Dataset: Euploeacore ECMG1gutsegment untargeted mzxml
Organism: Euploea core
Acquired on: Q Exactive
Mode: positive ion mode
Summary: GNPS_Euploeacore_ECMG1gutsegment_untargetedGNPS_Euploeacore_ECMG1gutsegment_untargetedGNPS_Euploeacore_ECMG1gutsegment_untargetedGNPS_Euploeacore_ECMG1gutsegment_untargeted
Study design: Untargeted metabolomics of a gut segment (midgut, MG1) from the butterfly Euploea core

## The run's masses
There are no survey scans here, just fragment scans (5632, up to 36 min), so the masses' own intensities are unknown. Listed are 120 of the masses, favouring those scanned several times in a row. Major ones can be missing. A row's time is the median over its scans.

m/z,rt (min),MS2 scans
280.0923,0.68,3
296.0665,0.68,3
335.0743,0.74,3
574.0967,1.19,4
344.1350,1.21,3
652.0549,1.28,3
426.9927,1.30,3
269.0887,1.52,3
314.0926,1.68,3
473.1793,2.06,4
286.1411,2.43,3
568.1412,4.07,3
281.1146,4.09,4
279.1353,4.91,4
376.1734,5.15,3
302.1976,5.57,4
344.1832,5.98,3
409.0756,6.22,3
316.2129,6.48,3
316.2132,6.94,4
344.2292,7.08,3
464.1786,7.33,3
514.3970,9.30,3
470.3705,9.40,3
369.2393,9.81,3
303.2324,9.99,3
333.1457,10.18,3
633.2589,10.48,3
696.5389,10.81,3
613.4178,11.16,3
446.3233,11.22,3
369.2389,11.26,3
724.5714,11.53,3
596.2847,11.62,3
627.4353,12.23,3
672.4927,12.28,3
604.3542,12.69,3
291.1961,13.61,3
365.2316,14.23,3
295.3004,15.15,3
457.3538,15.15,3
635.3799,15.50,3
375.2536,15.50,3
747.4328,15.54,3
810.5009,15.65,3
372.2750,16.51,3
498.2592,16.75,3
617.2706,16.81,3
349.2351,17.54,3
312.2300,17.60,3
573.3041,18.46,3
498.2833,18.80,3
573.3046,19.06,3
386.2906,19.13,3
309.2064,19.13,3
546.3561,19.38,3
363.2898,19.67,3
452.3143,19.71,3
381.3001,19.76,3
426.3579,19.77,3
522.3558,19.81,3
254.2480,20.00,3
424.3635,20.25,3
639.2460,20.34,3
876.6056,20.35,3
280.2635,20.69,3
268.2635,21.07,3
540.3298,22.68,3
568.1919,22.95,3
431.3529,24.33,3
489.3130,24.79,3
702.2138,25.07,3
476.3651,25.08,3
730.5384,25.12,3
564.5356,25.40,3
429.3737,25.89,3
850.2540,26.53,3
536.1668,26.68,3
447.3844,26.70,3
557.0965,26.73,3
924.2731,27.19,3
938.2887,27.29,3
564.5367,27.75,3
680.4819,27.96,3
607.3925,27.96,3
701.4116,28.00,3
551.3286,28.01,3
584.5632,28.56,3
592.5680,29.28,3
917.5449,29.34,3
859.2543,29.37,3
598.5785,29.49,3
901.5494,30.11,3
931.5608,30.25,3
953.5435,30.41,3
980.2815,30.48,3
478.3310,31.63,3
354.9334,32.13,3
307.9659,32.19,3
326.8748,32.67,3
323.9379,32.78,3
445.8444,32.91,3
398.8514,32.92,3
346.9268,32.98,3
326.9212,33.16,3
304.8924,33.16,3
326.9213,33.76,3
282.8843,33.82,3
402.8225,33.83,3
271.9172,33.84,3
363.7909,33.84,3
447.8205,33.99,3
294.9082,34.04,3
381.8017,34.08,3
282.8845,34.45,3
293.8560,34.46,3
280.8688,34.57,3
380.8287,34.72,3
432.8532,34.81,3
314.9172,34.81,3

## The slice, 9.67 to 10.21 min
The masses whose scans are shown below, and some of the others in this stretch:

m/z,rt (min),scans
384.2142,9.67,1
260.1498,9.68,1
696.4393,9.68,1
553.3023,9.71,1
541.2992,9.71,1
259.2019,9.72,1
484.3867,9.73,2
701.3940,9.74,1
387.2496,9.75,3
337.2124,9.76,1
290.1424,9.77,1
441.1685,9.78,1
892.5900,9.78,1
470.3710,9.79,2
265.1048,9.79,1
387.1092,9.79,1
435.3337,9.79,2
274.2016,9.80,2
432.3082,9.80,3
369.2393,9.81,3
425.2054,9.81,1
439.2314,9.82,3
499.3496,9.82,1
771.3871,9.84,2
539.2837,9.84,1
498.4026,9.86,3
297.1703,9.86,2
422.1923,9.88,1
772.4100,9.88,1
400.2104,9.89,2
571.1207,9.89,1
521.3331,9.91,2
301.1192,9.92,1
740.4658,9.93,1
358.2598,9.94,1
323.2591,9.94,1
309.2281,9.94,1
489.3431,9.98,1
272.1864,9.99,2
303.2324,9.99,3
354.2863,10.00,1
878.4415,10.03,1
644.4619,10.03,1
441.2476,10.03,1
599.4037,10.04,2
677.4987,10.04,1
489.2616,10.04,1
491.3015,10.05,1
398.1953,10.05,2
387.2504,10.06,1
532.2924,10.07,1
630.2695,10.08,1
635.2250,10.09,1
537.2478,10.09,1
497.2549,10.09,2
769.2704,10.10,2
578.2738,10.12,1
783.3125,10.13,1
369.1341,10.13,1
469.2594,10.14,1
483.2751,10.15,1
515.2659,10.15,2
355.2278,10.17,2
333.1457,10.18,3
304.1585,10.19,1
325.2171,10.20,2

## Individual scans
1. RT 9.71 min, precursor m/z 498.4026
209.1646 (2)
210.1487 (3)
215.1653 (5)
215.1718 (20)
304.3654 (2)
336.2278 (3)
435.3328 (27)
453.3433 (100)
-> Neutral losses: C2H7N to 453.3433.

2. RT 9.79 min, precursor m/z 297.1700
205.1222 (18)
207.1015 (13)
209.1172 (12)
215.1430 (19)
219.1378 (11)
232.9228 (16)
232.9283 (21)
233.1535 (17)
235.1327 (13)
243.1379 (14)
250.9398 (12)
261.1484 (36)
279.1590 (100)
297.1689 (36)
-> Fragment formulas: 279.1590 C16H23O4+, 261.1484 C16H21O3+, 243.1379 C16H19O2+, 233.1535 C15H21O2+, 215.1430 C15H19O+, 205.1222 C13H17O2+. C16H25O5+; most likely C16H24O5 as [M+H]+. No structure assigned.
Chance of each structure for C16H24O5 [M+H]+:
  3,4-dimethyl-5-carboxybutyl-2-furanpentanoic acid, Cc1c(CCCCC(=O)O)oc(CCCCC(=O)O)c1C 0.07
  CCC1C(=O)OC2OC3(C)CCC4C(C)CCC1C24OO3 0.05
  none of these 0.88

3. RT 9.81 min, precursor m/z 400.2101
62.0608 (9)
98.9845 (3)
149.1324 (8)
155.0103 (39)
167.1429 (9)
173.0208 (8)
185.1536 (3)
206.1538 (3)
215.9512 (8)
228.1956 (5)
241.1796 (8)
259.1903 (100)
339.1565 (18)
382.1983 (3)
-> Ion formula C16H35NO8P+; adduct and structure open. Likely class: Glycerophospholipids.

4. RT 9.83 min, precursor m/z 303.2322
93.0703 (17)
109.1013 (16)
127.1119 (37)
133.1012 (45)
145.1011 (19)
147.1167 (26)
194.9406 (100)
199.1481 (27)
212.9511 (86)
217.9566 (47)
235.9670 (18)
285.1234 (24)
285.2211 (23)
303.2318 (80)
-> Neutral losses: H2O to 285.2211. Peaks explained: 133.1012 C10H13+, 127.1119 C8H15O+. Ion formula C20H31O2+; adduct and structure open.

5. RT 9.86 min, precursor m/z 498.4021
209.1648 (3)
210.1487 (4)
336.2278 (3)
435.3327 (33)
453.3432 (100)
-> Neutral losses: C2H7N to 453.3432.

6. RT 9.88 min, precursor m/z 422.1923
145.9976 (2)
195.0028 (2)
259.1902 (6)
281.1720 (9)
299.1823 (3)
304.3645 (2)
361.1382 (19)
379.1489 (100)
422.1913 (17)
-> Tentatively the lipid LPE 11:0;O (C16H34NO8P, [M+Na]+). This ion alone may not settle the call.

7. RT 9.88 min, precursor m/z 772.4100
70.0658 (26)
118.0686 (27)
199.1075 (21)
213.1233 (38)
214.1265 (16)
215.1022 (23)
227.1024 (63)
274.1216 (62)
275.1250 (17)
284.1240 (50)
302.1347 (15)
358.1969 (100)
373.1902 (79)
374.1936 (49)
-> Low-mass fragments fit 70.0658 C4H8N+.

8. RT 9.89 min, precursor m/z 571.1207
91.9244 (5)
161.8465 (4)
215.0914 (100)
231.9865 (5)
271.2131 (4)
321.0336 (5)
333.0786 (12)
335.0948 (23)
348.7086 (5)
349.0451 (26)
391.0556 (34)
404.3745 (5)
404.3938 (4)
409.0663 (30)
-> Neutral losses: C6H10O5 to 409.0663, C6H12O6 to 391.0556. Candidate ion formulas, none certain: C18H29N4O13P2+ 0.11; C26H23N2O13+ 0.08.

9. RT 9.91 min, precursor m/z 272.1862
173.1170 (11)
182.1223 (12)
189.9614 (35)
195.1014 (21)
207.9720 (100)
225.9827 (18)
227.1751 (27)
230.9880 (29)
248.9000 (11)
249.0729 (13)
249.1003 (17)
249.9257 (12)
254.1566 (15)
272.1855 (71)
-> No annotation.

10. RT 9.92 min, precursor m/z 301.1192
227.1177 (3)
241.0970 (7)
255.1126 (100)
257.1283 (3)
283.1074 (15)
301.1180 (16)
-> Fragments: 283.1074 C16H15N2O3+, 255.1126 C15H15N2O2+, 241.0970 C14H13N2O2+. Ion formula C16H17N2O4+; adduct and structure open.

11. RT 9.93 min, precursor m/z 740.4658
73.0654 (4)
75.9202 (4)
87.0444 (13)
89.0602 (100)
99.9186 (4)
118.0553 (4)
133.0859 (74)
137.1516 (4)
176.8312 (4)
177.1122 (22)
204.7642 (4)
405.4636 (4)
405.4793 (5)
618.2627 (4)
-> Tentative composition C32H70NO17+. This spectrum alone may not be enough to confirm it.
Chance of each structure for C32H66O17 [M+NH4]+:
  HO-PEG16-OH, OCCOCCOCCOCCOCCOCCOCCOCCOCCOCCOCCOCCOCCOCCOCCOCCO 0.27
  none of these 0.73

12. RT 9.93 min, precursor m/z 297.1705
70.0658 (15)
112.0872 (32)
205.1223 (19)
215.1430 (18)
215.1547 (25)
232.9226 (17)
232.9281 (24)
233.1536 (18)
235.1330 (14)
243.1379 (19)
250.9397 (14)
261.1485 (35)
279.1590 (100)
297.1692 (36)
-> Neutral losses: H2O to 279.1590, 2 H2O to 261.1485, 3 H2O to 243.1379, CH2O2 + H2O to 233.1536. Low-mass fragments fit 112.0872 C5H10N3+, 70.0658 C4H8N+.

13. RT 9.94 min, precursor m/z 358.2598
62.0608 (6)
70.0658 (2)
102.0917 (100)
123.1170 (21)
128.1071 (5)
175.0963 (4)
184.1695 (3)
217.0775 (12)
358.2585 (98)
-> Assigned ions: 123.1170 C9H15+, 102.0917 C5H12NO+. Tentative composition C19H36NO5+.
Chance of each structure for C19H35NO5 [M+H]+:
  CCCCOC(=O)CCC(=O)OC1CC(C)(C)N(CCO)C(C)(C)C1 (in silico) 0.12
  none of these 0.88

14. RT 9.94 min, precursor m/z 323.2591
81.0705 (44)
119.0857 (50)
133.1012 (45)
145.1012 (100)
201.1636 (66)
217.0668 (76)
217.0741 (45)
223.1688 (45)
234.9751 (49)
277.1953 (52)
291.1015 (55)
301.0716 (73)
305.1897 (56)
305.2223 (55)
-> Fragments: 223.1688 C14H23O2+, 145.1012 C11H13+, 133.1012 C10H13+, 119.0857 C9H11+. Ion formula C20H35O3+; adduct and structure open.

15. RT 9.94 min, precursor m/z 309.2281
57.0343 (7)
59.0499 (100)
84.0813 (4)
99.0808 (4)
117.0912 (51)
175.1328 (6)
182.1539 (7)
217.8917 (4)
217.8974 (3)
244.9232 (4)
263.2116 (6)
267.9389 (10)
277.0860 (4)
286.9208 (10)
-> Low-mass fragments fit 117.0912 C6H13O2+, 59.0499 C3H7O+, 57.0343 C3H5O+. Candidate ion formulas, none certain: C15H33O6+ 0.49; C16H29N4O2+ 0.14. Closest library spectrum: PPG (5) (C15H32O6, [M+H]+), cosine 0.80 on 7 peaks; too weak to name it.

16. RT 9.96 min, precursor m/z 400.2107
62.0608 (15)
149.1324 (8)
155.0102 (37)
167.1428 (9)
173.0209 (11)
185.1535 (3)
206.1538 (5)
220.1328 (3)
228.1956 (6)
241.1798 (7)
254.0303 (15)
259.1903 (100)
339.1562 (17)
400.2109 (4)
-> Elutes with scan 6, and together they fit one molecule, C16H34NO8P, as [M+Na]+ there and [M+H]+ here. Neutral losses: C2H8NO4P to 259.1903. Tentatively the lipid LPE 11:0;O (C16H34NO8P, [M+H]+).

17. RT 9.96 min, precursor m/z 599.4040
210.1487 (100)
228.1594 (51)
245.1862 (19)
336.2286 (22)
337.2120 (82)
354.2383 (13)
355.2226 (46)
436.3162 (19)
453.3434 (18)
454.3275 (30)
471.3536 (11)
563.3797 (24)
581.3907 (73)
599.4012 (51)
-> Fragment formulas: 581.3907 C30H53N4O7+, 454.3275 C24H44N3O5+, 355.2226 C18H31N2O5+, 337.2120 C18H29N2O4+, 228.1594 C12H22NO3+, 210.1487 C12H20NO2+. C30H55N4O8+; most likely C30H54N4O8 as [M+H]+. No structure assigned.
Chance of each structure for C30H54N4O8 [M+H]+:
  O=C(O)CCCCC(=O)NCCCCCCNC(=O)CCCCC(=O)NCCCCCCNC(=O)CCCCC(=O)O (in silico) 0.10
  none of these 0.90

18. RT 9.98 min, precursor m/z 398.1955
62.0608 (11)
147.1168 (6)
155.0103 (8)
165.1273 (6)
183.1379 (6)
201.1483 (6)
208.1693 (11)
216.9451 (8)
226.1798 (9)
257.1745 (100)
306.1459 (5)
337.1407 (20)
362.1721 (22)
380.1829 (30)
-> Low-mass fragments fit 147.1168 C11H15+, 62.0608 C2H8NO+. Candidate ion formulas, none certain: C16H33NO8P+ 0.19.

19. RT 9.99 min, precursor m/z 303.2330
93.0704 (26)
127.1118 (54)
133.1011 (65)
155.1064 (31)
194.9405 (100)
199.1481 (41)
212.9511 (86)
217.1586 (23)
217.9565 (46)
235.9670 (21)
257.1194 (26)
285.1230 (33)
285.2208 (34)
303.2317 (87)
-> Assigned product ions: 199.1481 C15H19+, 133.1011 C10H13+, 127.1118 C8H15O+. Ion formula C20H31O2+; adduct and structure open.

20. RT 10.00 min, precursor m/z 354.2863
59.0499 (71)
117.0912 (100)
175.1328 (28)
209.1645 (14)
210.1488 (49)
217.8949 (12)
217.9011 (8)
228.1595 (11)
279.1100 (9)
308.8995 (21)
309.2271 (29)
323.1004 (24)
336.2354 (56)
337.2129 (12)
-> Low-mass fragments fit 117.0912 C6H13O2+, 59.0499 C3H7O+.

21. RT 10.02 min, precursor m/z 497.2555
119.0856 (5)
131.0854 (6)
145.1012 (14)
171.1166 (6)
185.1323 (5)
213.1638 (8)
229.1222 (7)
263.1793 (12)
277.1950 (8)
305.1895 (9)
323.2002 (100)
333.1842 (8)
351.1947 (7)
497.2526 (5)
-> [M+H-2H2O]+ of C29H40O9; a weak lead is calactin, CC1CC(O)C2(O)OC3CC4(C=O)C(CCC5C4CCC4(C)C(C6=CC(=O)OC6)CCC54O)CC3OC2O1 or something close to it.
Chance of each structure for C29H40O9 [M+H-2H2O]+:
  calactin, CC1CC(O)C2(O)OC3CC4(C=O)C(CCC5C4CCC4(C)C(C6=CC(=O)OC6)CCC54O)CC3OC2O1 0.25
  none of these 0.75

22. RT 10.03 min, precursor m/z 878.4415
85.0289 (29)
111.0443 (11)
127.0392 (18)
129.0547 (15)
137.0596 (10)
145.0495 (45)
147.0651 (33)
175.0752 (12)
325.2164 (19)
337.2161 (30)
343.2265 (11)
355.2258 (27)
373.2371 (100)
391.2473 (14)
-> Assigned product ions: 373.2371 C23H33O4+, 147.0651 C6H11O4+, 145.0495 C6H9O4+. C41H68NO19+; most likely C41H64O19 as [M+NH4]+. No structure assigned. Likely class: Steroids and steroid derivatives.

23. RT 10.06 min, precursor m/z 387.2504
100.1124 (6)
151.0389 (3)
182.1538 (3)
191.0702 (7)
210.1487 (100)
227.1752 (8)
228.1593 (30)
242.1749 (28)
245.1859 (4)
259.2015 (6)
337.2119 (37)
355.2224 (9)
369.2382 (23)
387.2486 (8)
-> Assigned product ions: 337.2119 C18H29N2O4+, 228.1593 C12H22NO3+, 210.1487 C12H20NO2+. C19H35N2O6+; most likely C19H34N2O6 as [M+H]+. No structure assigned.

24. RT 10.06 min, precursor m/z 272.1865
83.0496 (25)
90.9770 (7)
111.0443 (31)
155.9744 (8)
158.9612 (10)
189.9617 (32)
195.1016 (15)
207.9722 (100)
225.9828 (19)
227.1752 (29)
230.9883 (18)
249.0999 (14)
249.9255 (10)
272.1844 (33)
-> Low-mass fragments fit 111.0443 C6H7O2+, 83.0496 C5H7O+.

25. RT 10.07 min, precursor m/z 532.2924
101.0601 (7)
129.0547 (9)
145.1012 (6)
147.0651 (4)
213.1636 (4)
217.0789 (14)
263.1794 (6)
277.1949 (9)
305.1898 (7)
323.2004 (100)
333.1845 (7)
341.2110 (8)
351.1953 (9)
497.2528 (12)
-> Tentative composition C29H42NO8+. This ion alone may not settle the call.

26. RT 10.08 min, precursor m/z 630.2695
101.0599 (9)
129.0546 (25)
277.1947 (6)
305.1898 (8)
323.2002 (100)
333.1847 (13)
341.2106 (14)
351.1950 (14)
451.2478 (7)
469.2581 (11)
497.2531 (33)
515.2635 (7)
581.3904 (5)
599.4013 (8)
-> Low-mass fragments fit 101.0599 C5H9O2+. Candidate ion formulas, none certain: C36H40NO9+ 0.22.

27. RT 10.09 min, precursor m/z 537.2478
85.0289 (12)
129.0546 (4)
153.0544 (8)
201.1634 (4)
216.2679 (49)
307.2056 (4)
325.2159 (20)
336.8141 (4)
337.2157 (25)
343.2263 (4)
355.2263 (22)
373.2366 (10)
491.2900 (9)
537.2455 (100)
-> C29H38NaO8+; most likely C29H38O8 as [M+Na]+. No structure assigned. This ion alone may not settle the call.

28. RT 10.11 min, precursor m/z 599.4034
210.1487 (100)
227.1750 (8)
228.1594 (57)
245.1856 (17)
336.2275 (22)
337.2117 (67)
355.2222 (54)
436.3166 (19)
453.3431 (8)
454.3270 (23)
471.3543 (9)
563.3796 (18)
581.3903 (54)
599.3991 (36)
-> Assigned ions: 337.2117 C18H29N2O4+, 210.1487 C12H20NO2+. C30H55N4O8+; most likely C30H54N4O8 as [M+H]+. No structure assigned.
Chance of each structure for C30H54N4O8 [M+H]+:
  O=C(O)CCCCC(=O)NCCCCCCNC(=O)CCCCC(=O)NCCCCCCNC(=O)CCCCC(=O)O (in silico) 0.10
  none of these 0.90

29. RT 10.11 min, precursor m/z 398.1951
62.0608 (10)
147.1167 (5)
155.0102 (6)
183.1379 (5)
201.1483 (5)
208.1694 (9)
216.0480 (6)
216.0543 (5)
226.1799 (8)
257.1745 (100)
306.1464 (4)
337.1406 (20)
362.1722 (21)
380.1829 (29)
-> Low-mass fragments fit 147.1167 C11H15+, 62.0608 C2H8NO+. Candidate ion formulas, none certain: C16H33NO8P+ 0.38; C21H29NNaO5+ 0.10.

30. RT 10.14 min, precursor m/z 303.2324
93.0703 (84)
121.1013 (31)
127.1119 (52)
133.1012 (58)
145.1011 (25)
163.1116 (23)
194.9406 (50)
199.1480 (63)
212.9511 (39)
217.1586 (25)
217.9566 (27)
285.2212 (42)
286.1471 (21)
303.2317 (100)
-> Peaks explained: 199.1480 C15H19+, 133.1012 C10H13+, 127.1119 C8H15O+, 93.0703 C7H9+. Ion formula C20H31O2+; adduct and structure open.

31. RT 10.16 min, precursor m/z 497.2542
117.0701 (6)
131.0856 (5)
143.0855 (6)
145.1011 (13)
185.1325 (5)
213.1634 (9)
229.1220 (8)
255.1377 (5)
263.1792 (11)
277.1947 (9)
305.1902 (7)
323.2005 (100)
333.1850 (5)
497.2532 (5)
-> Assigned ions: 323.2005 C22H27O2+, 263.1792 C20H23+, 213.1634 C16H21+, 145.1011 C11H13+. [M+H-2H2O]+ of C29H40O9; a weak lead is calactin, CC1CC(O)C2(O)OC3CC4(C=O)C(CCC5C4CCC4(C)C(C6=CC(=O)OC6)CCC54O)CC3OC2O1 or something close to it.
Chance of each structure for C29H40O9 [M+H-2H2O]+:
  calactin, CC1CC(O)C2(O)OC3CC4(C=O)C(CCC5C4CCC4(C)C(C6=CC(=O)OC6)CCC54O)CC3OC2O1 0.25
  none of these 0.75

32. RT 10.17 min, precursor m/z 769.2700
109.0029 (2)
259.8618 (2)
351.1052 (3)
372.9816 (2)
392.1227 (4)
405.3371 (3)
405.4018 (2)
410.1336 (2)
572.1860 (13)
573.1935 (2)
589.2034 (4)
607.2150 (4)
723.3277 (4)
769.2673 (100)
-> Neutral losses: C6H10O5 to 607.2150.

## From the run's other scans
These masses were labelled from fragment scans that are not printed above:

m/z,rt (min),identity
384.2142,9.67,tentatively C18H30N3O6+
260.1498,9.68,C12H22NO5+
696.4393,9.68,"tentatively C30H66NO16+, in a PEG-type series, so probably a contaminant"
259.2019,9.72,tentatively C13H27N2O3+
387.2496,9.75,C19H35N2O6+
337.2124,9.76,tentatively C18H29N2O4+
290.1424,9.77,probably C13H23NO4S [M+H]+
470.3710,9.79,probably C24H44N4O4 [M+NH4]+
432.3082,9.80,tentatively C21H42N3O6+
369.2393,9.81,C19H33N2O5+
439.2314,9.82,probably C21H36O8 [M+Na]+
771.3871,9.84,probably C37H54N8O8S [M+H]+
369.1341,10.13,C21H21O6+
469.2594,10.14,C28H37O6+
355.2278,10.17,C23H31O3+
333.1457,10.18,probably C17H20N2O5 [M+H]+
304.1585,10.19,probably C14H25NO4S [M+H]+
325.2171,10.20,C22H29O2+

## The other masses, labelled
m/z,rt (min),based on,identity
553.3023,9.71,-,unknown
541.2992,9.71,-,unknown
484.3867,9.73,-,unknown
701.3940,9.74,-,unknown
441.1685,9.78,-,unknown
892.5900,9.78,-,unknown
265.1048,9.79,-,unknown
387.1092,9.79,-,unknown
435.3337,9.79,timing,probably [M+H-H2O]+ of the molecule that gives 470.3710 (C24H44N4O4)
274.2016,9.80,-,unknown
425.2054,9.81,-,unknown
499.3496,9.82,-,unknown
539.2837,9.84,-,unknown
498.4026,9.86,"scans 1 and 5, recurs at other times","unknown (perhaps background, or a peak's tail)"
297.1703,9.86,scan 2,probably C16H24O5 [M+H]+
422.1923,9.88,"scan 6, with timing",probably [M+Na]+ of the molecule that gives 400.2104 (tentatively LPE 11:0;O)
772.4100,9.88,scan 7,unknown
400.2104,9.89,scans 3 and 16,"tentatively LPE 11:0;O, C16H34NO8P [M+H]+"
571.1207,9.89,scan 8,unknown
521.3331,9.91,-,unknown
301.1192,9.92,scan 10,C16H17N2O4+
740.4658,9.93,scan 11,"tentatively C32H70NO17+, in a PEG-type series, so probably a contaminant"
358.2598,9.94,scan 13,tentatively C19H36NO5+
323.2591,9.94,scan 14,C20H35O3+
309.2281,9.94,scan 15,unknown
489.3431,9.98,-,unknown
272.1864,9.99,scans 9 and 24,unknown
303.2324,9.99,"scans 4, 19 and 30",C20H31O2+
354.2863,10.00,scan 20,unknown
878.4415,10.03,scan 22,probably C41H64O19 [M+NH4]+
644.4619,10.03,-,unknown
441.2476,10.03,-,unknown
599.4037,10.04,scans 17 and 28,probably C30H54N4O8 [M+H]+
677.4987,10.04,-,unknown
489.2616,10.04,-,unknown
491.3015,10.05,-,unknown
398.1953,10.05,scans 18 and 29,unknown
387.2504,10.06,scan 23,probably C19H34N2O6 [M+H]+
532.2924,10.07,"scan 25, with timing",probably [M+NH4]+ of the molecule that gives 537.2478 (C29H38O8)
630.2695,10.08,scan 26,unknown
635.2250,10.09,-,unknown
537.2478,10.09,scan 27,probably C29H38O8 [M+Na]+
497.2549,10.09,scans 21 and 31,"tentatively calactin or an isomer, C29H40O9 [M+H-2H2O]+"
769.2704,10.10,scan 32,unknown
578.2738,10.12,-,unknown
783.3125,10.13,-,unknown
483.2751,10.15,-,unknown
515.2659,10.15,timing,probably [M+H-H2O]+ of the molecule that gives 497.2549 (tentatively calactin or an isomer)

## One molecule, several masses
- At 9.79 min, 2 masses probably come from one molecule, C24H44N4O4: 470.3710 [M+NH4]+ and 435.3337 [M+H-H2O]+.
- At 9.89 min, 2 masses probably come from one molecule, tentatively LPE 11:0;O (C16H34NO8P): 400.2104 [M+H]+ and 422.1923 [M+Na]+.
- At 10.09 min, 2 masses probably come from one molecule, C29H38O8: 537.2478 [M+Na]+ and 532.2924 [M+NH4]+.
- At 10.09 min, 2 masses probably come from one molecule, tentatively calactin or an isomer (C29H40O9): 497.2549 [M+H-2H2O]+ and 515.2659 [M+H-H2O]+.